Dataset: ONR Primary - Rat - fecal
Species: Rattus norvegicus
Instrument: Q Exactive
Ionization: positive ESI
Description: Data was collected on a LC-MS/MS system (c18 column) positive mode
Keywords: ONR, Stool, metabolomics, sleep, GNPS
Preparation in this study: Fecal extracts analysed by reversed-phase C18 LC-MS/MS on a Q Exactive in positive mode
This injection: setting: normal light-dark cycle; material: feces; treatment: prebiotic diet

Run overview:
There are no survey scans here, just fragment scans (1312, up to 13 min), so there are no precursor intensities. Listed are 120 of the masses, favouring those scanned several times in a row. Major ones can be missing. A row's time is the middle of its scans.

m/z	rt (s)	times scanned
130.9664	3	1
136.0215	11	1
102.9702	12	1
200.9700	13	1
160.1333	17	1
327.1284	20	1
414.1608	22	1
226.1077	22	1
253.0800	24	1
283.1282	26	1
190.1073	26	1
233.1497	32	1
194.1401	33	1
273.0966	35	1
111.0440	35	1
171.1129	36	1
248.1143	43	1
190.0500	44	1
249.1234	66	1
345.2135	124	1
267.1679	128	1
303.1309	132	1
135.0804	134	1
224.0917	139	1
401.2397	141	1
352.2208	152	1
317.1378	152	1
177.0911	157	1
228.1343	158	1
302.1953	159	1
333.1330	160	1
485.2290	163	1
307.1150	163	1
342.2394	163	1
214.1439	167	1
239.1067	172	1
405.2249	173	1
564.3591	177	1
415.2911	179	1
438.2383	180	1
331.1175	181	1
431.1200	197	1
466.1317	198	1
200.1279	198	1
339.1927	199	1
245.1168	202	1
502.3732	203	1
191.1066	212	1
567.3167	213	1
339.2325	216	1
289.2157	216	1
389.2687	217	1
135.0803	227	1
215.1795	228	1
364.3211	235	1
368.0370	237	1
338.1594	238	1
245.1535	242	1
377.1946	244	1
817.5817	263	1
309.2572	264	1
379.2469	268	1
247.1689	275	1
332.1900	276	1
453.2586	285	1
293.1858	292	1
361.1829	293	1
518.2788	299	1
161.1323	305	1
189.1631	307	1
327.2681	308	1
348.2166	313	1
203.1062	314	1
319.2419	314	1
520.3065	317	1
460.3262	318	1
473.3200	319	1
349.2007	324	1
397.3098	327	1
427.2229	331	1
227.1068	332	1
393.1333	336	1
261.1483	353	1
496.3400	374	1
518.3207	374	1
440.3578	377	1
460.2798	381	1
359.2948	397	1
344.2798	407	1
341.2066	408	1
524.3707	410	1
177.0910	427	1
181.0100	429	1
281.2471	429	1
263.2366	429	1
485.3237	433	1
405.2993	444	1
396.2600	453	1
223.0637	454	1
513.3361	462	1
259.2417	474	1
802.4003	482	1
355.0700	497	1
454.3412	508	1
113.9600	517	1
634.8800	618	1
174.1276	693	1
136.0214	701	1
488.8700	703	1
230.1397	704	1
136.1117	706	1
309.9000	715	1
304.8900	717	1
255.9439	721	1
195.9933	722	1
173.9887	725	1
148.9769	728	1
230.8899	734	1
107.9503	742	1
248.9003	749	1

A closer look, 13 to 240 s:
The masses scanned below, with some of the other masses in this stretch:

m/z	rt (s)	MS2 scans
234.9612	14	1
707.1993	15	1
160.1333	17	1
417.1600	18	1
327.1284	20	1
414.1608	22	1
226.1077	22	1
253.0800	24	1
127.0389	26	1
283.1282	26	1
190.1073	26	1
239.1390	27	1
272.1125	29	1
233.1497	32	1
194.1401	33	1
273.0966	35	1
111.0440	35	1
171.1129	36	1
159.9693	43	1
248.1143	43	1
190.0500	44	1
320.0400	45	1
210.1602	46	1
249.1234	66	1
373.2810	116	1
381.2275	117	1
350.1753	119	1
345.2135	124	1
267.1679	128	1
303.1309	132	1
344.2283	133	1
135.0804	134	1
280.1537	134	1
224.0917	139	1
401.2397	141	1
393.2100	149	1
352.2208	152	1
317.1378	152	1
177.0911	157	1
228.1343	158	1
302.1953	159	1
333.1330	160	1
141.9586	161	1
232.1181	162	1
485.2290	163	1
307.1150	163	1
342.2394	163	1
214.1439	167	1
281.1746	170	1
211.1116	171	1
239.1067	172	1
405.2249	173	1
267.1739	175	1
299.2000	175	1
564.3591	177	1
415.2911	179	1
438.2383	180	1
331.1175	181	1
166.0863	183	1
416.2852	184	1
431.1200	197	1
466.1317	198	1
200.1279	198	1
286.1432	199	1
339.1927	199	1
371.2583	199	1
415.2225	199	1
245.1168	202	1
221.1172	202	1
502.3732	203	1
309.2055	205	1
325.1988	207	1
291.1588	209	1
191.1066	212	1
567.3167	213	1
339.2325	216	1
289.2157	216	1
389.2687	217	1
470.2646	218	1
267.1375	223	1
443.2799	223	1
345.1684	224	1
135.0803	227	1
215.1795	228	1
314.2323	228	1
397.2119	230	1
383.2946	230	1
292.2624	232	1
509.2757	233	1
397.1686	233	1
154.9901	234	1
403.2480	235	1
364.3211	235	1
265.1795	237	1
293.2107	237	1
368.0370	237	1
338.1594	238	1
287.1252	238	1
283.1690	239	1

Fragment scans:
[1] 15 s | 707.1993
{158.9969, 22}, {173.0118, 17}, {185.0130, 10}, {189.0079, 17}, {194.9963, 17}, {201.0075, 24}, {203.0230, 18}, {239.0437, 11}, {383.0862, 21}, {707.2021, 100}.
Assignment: Formula: undetermined. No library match.

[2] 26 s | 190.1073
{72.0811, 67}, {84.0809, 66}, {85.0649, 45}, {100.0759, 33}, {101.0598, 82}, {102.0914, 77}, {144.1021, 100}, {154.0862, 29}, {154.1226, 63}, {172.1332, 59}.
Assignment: Ion formula C8H16NO4+; adduct and structure open. (p = 1.00). Class: Carboxylic acids and derivatives.
Fragment ions:
72.0811: C4H10N+ (C4H6O4 lost)
84.0809: C5H10N+ (C3H6O4 lost)
85.0649: C5H9O+ (C3H7NO3 lost)
100.0759: C5H10NO+ (C3H6O3 lost)
101.0598: C5H9O2+ (C3H7NO2 lost)
102.0914: C5H12NO+ (C3H4O3 lost)
144.1021: C7H14NO2+ (CH2O2 lost)
154.0862: C8H12NO2+ (2 H2O lost)

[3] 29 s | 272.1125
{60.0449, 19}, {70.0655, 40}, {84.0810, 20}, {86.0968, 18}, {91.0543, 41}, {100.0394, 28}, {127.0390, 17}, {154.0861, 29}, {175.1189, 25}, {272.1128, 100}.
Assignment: Tentative composition C12H18NO6+. (p = 0.53).
Fragment ions:
60.0449: C2H6NO+
70.0655: C4H8N+
84.0810: C5H10N+ (C7H8O6 lost)
86.0968: C5H12N+ (C7H6O6 lost)
91.0543: C7H7+ (C5H11NO6 lost)
100.0394: C4H6NO2+ (C8H12O4 lost)
127.0390: C6H7O3+ (C6H11NO3 lost)
154.0861: C8H12NO2+ (C4H6O4 lost)
272.1128: C12H18NO6+ precursor

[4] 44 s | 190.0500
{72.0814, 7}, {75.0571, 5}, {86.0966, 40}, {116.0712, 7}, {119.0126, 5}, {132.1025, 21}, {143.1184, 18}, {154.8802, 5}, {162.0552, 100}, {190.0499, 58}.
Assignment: Ion C10H8NO3+, likely [M+H]+ of C10H7NO3; structure open. (p = 0.98). Class: Quinolines and derivatives.
Fragment ions:
162.0552: C9H8NO2+ (CO lost)
190.0499: C10H8NO3+ precursor

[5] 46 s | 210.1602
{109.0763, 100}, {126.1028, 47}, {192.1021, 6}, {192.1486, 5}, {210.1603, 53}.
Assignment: Ion C11H20N3O+, likely [M+H]+ of C11H19N3O; structure open. (p = 0.99). Class: Fatty Acyls.
Fragment ions:
109.0763: C6H9N2+ (C5H11NO lost)
126.1028: C6H12N3+ (C5H8O lost)
210.1603: C11H20N3O+ precursor

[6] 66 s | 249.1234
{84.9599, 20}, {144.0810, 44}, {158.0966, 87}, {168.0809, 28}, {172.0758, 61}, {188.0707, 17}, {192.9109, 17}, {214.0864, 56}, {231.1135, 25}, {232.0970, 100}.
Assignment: Ion C13H17N2O3+, likely [M+H]+ of C13H16N2O3; structure open. (p = 0.80).
Fragment ions:
144.0810: C10H10N+ (C3H7NO3 lost)
158.0966: C11H12N+ (C2H5NO3 lost)
168.0809: C12H10N+
172.0758: C11H10NO+ (C2H7NO2 lost)
188.0707: C11H10NO2+ (C2H7NO lost)
214.0864: C13H12NO2+ (H2O + NH3 lost)
231.1135: C13H15N2O2+ (H2O lost)
232.0970: C13H14NO3+ (NH3 lost)
Chance of each structure for C13H16N2O3 [M+H]+:
2-amino-3-[2-(2-hydroxyethyl)-1H-indol-3-yl]propanoic acid, NC(Cc1c(CCO)[nH]c2ccccc12)C(=O)O (19%)
NC(CC12OCCC1Nc1ccccc12)C(=O)O (3%)
NC(CC12CCOC1Nc1ccccc12)C(=O)O (3%)
something else (75%)

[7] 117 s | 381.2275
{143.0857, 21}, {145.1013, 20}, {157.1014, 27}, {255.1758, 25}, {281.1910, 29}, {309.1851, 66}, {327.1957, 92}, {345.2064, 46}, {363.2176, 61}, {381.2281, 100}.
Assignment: Ion C21H33O6+, likely [M+H]+ of C21H32O6; structure open. (p = 0.86).
Fragment ions:
143.0857: C11H11+
145.1013: C11H13+
157.1014: C12H13+
255.1758: C18H23O+
281.1910: C20H25O+
309.1851: C21H25O2+
327.1957: C21H27O3+ (3 H2O lost)
345.2064: C21H29O4+ (2 H2O lost)
363.2176: C21H31O5+ (H2O lost)
381.2281: C21H33O6+ precursor

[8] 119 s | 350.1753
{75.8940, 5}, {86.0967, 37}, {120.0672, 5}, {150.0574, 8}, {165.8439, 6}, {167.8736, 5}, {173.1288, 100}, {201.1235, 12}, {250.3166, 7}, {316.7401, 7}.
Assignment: Ion C14H28N3O5S+, likely [M+H]+ of C14H27N3O5S; structure open. (p = 0.97). Class: Carboxylic acids and derivatives.
Fragment ions:
86.0967: C5H12N+
173.1288: C8H17N2O2+ (C6H11NO3S lost)
201.1235: C9H17N2O3+ (C5H11NO2S lost)
Chance of each structure for C14H27N3O5S [M+H]+:
Ser-Ile-Met, CCC(C)C(NC(=O)C(N)CO)C(=O)NC(CCSC)C(=O)O (11%)
Ser-Leu-Met, CSCCC(NC(=O)C(CC(C)C)NC(=O)C(N)CO)C(=O)O (6%)
something else (83%)

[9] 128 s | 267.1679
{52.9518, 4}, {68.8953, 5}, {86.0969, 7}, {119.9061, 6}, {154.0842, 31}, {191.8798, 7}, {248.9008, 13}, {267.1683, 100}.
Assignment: Ion C12H24N2NaO3+, likely [M+Na]+ of C12H24N2O3; structure open. (p = 0.91). Class: Carboxylic acids and derivatives.
Fragment ions:
86.0969: C5H12N+ (C7H12NNaO3 lost)
154.0842: C6H13NNaO2+ (C6H11NO lost)
267.1683: C12H24N2NaO3+ precursor
Chance of each structure for C12H24N2O3 [M+Na]+:
Leucylleucine, CC(C)CC(N)C(=O)NC(CC(C)C)C(=O)O (49%)
H-Ile-Leu-OH, CCC(C)C(N)C(=O)NC(CC(C)C)C(=O)O (8%)
Isoleucylisoleucine, CCC(C)C(N)C(=O)NC(C(=O)O)C(C)CC (6%)
something else (37%)

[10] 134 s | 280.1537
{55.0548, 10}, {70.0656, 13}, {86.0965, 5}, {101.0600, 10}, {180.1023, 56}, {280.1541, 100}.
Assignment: Ion formula C15H22NO4+; adduct and structure open. (p = 0.92).
Fragment ions:
55.0548: C4H7+
70.0656: C4H8N+
86.0965: C5H12N+ (C10H10O4 lost)
101.0600: C5H9O2+ (C10H13NO2 lost)
180.1023: C10H14NO2+ (C5H8O2 lost)
280.1541: C15H22NO4+ precursor

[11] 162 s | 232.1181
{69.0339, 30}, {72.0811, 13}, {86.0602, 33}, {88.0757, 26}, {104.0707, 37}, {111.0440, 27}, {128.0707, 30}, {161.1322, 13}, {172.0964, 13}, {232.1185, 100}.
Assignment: Ion formula C10H18NO5+; adduct and structure open. (p = 0.99).
Fragment ions:
69.0339: C4H5O+ (C6H13NO4 lost)
72.0811: C4H10N+ (C6H8O5 lost)
86.0602: C4H8NO+ (C6H10O4 lost)
88.0757: C4H10NO+ (C6H8O4 lost)
104.0707: C4H10NO2+ (C6H8O3 lost)
111.0440: C6H7O2+ (C4H11NO3 lost)
128.0707: C6H10NO2+ (C4H8O3 lost)
172.0964: C8H14NO3+ (C2H4O2 lost)
232.1185: C10H18NO5+ precursor

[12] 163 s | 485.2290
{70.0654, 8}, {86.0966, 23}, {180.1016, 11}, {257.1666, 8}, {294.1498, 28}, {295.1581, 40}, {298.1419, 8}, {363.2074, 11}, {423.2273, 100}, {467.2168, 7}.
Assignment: Fragments with one fitting formula: 86.0966 C5H12N+, 70.0654 C4H8N+. Often a marker: 86.0966 (leucine or isoleucine immonium); isomers are possible. Tentative formulas, best first: C26H33N2O7+, score 0.44. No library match.

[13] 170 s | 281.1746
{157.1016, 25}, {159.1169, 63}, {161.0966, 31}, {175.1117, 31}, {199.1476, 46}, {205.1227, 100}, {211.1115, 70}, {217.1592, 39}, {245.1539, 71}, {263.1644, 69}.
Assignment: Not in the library, but it fragments like Eupasserin, dessarracenate (C=C1C(=O)OC2C=C(C)CC(O)C=C(C)CC(O)C12) offset by +16.0313 = +CH4. 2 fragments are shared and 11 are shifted. Likely C16H24O4, observed as [M+H]+. The link is tentative.
Fragment ions:
159.1169: C12H15+ (C4H10O4 lost)
161.0966: C11H13O+ (C5H12O3 lost)
199.1476: C15H19+
205.1227: C13H17O2+ (C3H8O2 lost)
211.1115: C15H15O+
217.1592: C15H21O+ (CH2O2 + H2O lost)
245.1539: C16H21O2+ (2 H2O lost)
263.1644: C16H23O3+ (H2O lost)

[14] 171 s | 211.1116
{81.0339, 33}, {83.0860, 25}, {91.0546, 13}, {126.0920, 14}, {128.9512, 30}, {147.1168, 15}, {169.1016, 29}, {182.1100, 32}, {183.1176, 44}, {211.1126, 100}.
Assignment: Ion formula C15H15O+; adduct and structure open. (p = 0.98).
Fragment ions:
81.0339: C5H5O+ (C10H10 lost)
91.0546: C7H7+ (C8H8O lost)
169.1016: C13H13+ (C2H2O lost)
182.1100: C14H14+•
183.1176: C14H15+ (CO lost)
211.1126: C15H15O+ precursor

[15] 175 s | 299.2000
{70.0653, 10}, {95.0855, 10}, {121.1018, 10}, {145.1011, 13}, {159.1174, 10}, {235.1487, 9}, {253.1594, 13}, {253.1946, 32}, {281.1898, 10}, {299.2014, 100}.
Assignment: Precursor loses H2O to 281.1898, CH2O2 to 253.1946, C2H6O to 253.1594. Fragments with one fitting formula: 159.1174 C12H15+, 145.1011 C11H13+, 121.1018 C9H13+, 95.0855 C7H11+, 70.0653 C4H8N+. Often a marker: 70.0653 (proline immonium); isomers are possible. Formula: undetermined. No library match.

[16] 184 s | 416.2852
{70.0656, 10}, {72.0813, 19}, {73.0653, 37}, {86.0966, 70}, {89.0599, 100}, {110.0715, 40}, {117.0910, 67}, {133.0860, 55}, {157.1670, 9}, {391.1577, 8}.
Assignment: Ion formula C18H42NO9+; adduct and structure open. (p = 1.00). Class: Organooxygen compounds.
Fragment ions:
73.0653: C4H9O+
89.0599: C4H9O2+
117.0910: C6H13O2+
133.0860: C6H13O3+

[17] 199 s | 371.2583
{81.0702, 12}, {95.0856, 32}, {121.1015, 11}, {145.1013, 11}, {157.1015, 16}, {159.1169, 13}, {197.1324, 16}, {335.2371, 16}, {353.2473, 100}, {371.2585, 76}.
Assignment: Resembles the [M+H-H2O]+ spectrum of ChenoDeoxyCholic acid (CC(CCC(=O)O)C1CCC2C3C(O)CC4CC(O)CCC4(C)C3CCC12C, m/z 375.2894); the precursor differs by -H4. 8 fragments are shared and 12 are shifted. Ion formula C24H35O3+. The scaffold is a hypothesis.
Fragment ions:
81.0702: C6H9+
95.0856: C7H11+
121.1015: C9H13+
145.1013: C11H13+
157.1015: C12H13+
159.1169: C12H15+
197.1324: C15H17+ (C9H18O3 lost)
335.2371: C24H31O+ (2 H2O lost)
353.2473: C24H33O2+ (H2O lost)
371.2585: C24H35O3+ precursor

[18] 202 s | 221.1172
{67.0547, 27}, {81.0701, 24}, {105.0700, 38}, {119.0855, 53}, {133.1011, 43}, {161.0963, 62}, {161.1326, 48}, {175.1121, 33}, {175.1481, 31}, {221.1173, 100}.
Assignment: Ion formula C13H17O3+; adduct and structure open. (p = 1.00).
Fragment ions:
67.0547: C5H7+ (C8H10O3 lost)
81.0701: C6H9+ (C7H8O3 lost)
105.0700: C8H9+ (C5H8O3 lost)
119.0855: C9H11+ (C4H6O3 lost)
133.1011: C10H13+ (C3H4O3 lost)
161.0963: C11H13O+ (C2H4O2 lost)
175.1121: C12H15O+ (CH2O2 lost)
221.1173: C13H17O3+ precursor
Chance of each structure:
CC12CCC(=O)C(CCC(=O)O)C1CCC2=O as [M+H-H2O]+ (7%)
CC(=O)C=CC12OC1(C)C=CC(=O)C2(C)C as [M+H]+ (5%)
something else (88%)

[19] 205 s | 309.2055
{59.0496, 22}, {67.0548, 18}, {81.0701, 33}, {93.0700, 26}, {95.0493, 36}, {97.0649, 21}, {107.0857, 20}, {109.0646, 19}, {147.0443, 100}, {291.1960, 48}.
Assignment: Ion formula C18H29O4+; adduct and structure open. (p = 1.00).
Fragment ions:
59.0496: C3H7O+
67.0548: C5H7+
81.0701: C6H9+
93.0700: C7H9+
95.0493: C6H7O+
97.0649: C6H9O+
107.0857: C8H11+
109.0646: C7H9O+
147.0443: C9H7O2+
291.1960: C18H27O3+ (H2O lost)

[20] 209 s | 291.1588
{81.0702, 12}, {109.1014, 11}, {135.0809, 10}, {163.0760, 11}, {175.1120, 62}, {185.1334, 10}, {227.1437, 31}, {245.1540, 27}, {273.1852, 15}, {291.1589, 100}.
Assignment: Tentative composition C17H23O4+. (p = 0.72).
Fragment ions:
81.0702: C6H9+
109.1014: C8H13+ (C9H10O4 lost)
135.0809: C9H11O+ (C8H12O3 lost)
163.0760: C10H11O2+ (C7H12O2 lost)
175.1120: C12H15O+ (C5H8O3 lost)
185.1334: C14H17+ (C3H6O4 lost)
227.1437: C16H19O+ (CH2O2 + H2O lost)
245.1540: C16H21O2+ (CH2O2 lost)
291.1589: C17H23O4+ precursor

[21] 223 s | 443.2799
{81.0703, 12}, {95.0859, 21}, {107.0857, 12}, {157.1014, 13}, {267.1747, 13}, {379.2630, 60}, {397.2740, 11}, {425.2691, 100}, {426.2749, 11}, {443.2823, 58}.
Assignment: Ion formula C27H39O5+; adduct and structure open. (p = 1.00).
Fragment ions:
81.0703: C6H9+
95.0859: C7H11+
107.0857: C8H11+
157.1014: C12H13+
267.1747: C19H23O+ (C8H16O4 lost)
379.2630: C26H35O2+ (CH2O2 + H2O lost)
397.2740: C26H37O3+ (CH2O2 lost)
425.2691: C27H37O4+ (H2O lost)
443.2823: C27H39O5+ precursor

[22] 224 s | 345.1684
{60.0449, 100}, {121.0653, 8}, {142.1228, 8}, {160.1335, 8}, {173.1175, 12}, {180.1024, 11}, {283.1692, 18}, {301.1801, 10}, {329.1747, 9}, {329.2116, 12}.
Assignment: Precursor loses CO2 to 301.1801. Fragments with one fitting formula: 173.1175 C9H17O3+, 160.1335 C8H18NO2+, 142.1228 C8H16NO+, 121.0653 C8H9O+, 60.0449 C2H6NO+. Formula: undetermined. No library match.

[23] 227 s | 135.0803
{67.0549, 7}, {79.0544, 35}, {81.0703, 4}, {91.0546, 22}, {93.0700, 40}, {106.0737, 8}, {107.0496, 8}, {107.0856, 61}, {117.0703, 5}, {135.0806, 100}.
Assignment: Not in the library, but it fragments like Safranal (CC1=C(C=O)C(C)(C)CC=C1) offset by -16.0313 = -CH4. 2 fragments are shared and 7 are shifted. Formula C9H10O, [M+H]+. The formula is firmer than the structure.
Fragment ions:
67.0549: C5H7+ (C4H4O lost)
79.0544: C6H7+ (C3H4O lost)
81.0703: C6H9+ (C3H2O lost)
91.0546: C7H7+ (C2H4O lost)
93.0700: C7H9+ (C2H2O lost)
107.0496: C7H7O+ (C2H4 lost)
107.0856: C8H11+ (CO lost)
117.0703: C9H9+ (H2O lost)
135.0806: C9H11O+ precursor

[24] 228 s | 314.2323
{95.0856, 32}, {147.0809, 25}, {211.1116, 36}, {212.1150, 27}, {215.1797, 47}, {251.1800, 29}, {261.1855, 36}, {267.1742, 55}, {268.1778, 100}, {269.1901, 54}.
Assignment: Ion formula C17H32NO4+; adduct and structure open. This scan alone may not settle the call. Some main peaks are unassigned, so the spectrum may be mixed.

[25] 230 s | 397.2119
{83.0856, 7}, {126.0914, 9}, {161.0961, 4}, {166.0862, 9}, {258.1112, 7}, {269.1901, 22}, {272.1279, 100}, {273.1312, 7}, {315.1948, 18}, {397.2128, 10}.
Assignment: Tentative formulas, best first: C23H29N2O4+, score 0.64. Top candidate: [M+H]+ of C23H28N2O4. If C23H29N2O4+: assigned ions: 315.1948 C20H27O3+, 272.1279 C16H18NO3+, 269.1901 C19H25O+, 166.0862 C9H12NO2+, 126.0914 C7H12NO+, 83.0856 C6H11+. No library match.

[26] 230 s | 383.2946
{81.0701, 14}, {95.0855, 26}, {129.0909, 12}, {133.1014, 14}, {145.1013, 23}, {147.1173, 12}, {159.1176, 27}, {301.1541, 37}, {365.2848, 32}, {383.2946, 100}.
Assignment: Ion formula C26H39O2+; adduct and structure open. (p = 0.92).
Fragment ions:
81.0701: C6H9+
95.0855: C7H11+
129.0909: C7H13O2+
133.1014: C10H13+
145.1013: C11H13+
147.1173: C11H15+
159.1176: C12H15+
365.2848: C26H37O+ (H2O lost)
383.2946: C26H39O2+ precursor

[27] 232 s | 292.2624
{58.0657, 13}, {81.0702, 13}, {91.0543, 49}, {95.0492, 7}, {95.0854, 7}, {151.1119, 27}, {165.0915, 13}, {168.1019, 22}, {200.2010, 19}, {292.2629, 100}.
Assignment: Ion C19H34NO+, likely [M]+ of C19H34NO; structure open. (p = 0.82).
Fragment ions:
58.0657: C3H8N+
81.0702: C6H9+
91.0543: C7H7+
95.0492: C6H7O+ (C13H27N lost)
95.0854: C7H11+ (C12H23NO lost)
151.1119: C10H15O+ (C9H19N lost)
200.2010: C12H26NO+ (C7H8 lost)
292.2629: C19H34NO+ precursor
Chance of each structure for C19H34NO [M]+:
C[N+](C)(CCCCCCCCCCO)Cc1ccccc1 (in silico) (17%)
something else (83%)

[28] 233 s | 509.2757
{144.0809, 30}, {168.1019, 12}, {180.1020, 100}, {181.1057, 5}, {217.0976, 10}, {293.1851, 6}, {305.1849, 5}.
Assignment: Fragments with one fitting formula: 144.0809 C10H10N+. Tentative formulas, best first: C28H37N4O5+, score 0.22. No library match.

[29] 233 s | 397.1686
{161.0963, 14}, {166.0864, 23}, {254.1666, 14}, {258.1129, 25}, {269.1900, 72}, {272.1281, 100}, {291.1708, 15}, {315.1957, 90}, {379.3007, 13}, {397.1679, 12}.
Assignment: Tentative formulas, best first: C21H25N4O2S+, score 0.18. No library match.

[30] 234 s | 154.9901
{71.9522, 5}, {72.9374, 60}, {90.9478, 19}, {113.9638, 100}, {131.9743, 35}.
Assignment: Reads as inorganic or metal-containing ion. (p = 0.80)

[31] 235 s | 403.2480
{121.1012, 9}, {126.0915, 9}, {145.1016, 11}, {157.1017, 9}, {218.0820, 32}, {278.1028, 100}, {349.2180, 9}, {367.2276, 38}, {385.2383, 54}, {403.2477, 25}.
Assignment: Ion C24H35O5+, likely [M+H]+ of C24H34O5; structure open.

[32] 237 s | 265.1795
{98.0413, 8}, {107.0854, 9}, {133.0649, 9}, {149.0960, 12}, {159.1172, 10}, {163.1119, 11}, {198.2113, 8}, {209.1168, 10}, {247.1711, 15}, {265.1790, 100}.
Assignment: Tentative composition C16H25O3+. (p = 0.81).
Fragment ions:
107.0854: C8H11+ (C8H14O3 lost)
133.0649: C9H9O+ (C7H16O2 lost)
149.0960: C10H13O+ (C6H12O2 lost)
159.1172: C12H15+ (C4H10O3 lost)
163.1119: C11H15O+ (C5H10O2 lost)
209.1168: C12H17O3+ (C4H8 lost)
265.1790: C16H25O3+ precursor
Chance of each structure for C16H24O3 [M+H]+:
Flavalin C, COC1OC23C=CCC(C)C2(C)C(C(=O)CC3)C1C (12%)
dinor-OPDA, CCC=CCC1C(=O)C=CC1CCCCCC(=O)O (8%)
Pestalotheol H, CC(C)=CCC1=CC2OC(C(C)(C)O)CC2CC1=O (5%)
C=C1CCC2OC2(C)CCC2C1CC2(C)C(=O)OC (3%)
something else (72%)

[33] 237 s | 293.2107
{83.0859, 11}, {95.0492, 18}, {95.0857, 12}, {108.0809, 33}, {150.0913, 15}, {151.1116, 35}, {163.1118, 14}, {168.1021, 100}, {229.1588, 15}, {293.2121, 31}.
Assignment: Ion formula C18H29O3+; adduct and structure open.

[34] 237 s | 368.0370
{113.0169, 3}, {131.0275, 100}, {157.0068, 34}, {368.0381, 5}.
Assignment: [M+H]+ of C14H13N3O5S2, probably 5'-hydroxymethyl-5'-desmethylmeloxicam, CN1C(C(=O)Nc2ncc(CO)s2)=C(O)c2ccccc2S1(=O)=O. (p = 0.70). Class: Benzothiazines.
Fragment ions:
131.0275: C4H7N2OS+
157.0068: C5H5N2O2S+
368.0381: C14H14N3O5S2+ precursor
Chance of each structure for C14H13N3O5S2 [M+H]+:
5'-hydroxymethyl-5'-desmethylmeloxicam, CN1C(C(=O)Nc2ncc(CO)s2)=C(O)c2ccccc2S1(=O)=O (70%)
Cc1cnc(N(O)C(=O)C2=C(O)c3ccccc3S(=O)(=O)N2C)s1 (4%)
something else (26%)

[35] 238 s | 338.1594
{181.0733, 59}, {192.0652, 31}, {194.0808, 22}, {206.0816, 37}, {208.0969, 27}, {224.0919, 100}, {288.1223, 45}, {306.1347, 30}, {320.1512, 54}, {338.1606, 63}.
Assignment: Ion C17H24NO6+, likely [M+H]+ of C17H23NO6; structure open. (p = 0.80).
Fragment ions:
181.0733: C9H11NO3+•
192.0652: C10H10NO3+ (C7H14O3 lost)
194.0808: C10H12NO3+ (C7H12O3 lost)
206.0816: C11H12NO3+ (C6H12O3 lost)
208.0969: C11H14NO3+ (C6H10O3 lost)
224.0919: C11H14NO4+ (C6H10O2 lost)
288.1223: C16H18NO4+
306.1347: C16H20NO5+ (CH4O lost)
338.1606: C17H24NO6+ precursor

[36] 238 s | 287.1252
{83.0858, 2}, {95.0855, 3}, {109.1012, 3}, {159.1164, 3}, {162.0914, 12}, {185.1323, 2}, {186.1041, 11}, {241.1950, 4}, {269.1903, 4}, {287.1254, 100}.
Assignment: Ion C15H20NaO4+, likely [M+Na]+ of C15H20O4; structure open. (p = 0.74).
Fragment ions:
83.0858: C6H11+
95.0855: C7H11+ (C8H9NaO4 lost)
109.1012: C8H13+ (C7H7NaO4 lost)
159.1164: C12H15+ (C3H5NaO4 lost)
185.1323: C14H17+ (CH3NaO4 lost)
186.1041: C13H14O+•
287.1254: C15H20NaO4+ precursor

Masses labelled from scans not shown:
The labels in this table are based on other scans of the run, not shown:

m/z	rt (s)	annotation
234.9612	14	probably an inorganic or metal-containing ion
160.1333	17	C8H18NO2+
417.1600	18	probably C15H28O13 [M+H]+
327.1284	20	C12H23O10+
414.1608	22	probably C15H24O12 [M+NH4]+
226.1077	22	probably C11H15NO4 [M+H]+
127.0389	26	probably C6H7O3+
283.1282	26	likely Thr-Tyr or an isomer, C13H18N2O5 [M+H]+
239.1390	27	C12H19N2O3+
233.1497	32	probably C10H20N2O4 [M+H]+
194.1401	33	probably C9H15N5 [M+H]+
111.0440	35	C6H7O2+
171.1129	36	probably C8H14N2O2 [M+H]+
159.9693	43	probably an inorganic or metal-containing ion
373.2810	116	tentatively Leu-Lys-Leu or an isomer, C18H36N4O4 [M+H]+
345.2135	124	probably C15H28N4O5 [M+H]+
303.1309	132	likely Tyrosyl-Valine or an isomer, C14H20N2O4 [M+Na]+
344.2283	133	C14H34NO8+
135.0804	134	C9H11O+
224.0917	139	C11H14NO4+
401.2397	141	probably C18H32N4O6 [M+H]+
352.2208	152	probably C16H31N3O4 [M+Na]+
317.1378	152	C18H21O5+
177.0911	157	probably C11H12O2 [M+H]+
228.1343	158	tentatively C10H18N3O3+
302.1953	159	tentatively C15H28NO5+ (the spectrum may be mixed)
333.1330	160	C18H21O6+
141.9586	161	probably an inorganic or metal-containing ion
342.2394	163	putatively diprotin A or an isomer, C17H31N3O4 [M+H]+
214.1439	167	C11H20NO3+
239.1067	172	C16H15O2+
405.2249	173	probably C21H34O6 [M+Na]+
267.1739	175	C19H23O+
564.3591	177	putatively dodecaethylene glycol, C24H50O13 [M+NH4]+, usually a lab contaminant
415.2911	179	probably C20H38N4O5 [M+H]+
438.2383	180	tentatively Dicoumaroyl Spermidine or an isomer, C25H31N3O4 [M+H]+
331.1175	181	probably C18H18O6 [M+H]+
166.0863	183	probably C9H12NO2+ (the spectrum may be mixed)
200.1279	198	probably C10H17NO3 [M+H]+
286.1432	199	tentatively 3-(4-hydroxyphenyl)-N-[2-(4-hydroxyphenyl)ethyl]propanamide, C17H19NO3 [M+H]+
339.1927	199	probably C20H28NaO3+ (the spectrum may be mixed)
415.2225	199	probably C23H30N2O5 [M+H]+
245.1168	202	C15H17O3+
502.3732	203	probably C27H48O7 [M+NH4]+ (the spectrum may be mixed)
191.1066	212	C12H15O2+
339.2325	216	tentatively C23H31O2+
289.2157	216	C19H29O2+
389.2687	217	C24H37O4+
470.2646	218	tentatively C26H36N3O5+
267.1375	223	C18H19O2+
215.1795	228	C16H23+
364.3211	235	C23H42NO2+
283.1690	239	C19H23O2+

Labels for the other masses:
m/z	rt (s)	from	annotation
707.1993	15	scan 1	unassigned
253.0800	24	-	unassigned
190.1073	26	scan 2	C8H16NO4+
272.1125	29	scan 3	tentatively C12H18NO6+
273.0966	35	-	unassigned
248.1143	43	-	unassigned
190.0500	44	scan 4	probably C10H7NO3 [M+H]+
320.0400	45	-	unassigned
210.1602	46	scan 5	probably C11H19N3O [M+H]+
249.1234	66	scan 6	probably C13H16N2O3 [M+H]+
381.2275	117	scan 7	probably C21H32O6 [M+H]+
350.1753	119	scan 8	probably C14H27N3O5S [M+H]+
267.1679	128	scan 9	probably C12H24N2O3 [M+Na]+
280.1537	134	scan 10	C15H22NO4+
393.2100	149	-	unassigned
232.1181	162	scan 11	C10H18NO5+
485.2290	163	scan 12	unassigned
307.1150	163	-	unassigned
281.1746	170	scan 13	probably C16H24O4 [M+H]+
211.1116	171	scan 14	C15H15O+
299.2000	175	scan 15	unassigned
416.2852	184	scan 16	C18H42NO9+
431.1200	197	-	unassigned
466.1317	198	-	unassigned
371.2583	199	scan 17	C24H35O3+
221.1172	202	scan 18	C13H17O3+
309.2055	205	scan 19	C18H29O4+
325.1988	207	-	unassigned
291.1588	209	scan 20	tentatively C17H23O4+
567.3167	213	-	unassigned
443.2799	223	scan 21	C27H39O5+
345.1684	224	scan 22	unassigned
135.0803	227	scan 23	probably C9H10O [M+H]+
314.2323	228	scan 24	probably C17H32NO4+ (the spectrum may be mixed)
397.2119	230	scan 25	unassigned
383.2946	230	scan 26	C26H39O2+
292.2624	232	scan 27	probably C19H34NO [M]+
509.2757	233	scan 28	unassigned
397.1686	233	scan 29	unassigned
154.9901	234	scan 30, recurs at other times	probably an inorganic or metal-containing ion (perhaps background, or a peak's tail)
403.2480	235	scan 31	probably C24H34O5 [M+H]+
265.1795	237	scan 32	tentatively C16H25O3+
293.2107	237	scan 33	probably C18H29O3+
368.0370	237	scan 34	likely 5'-hydroxymethyl-5'-desmethylmeloxicam, C14H13N3O5S2 [M+H]+
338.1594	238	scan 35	probably C17H23NO6 [M+H]+
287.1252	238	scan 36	probably C15H20O4 [M+Na]+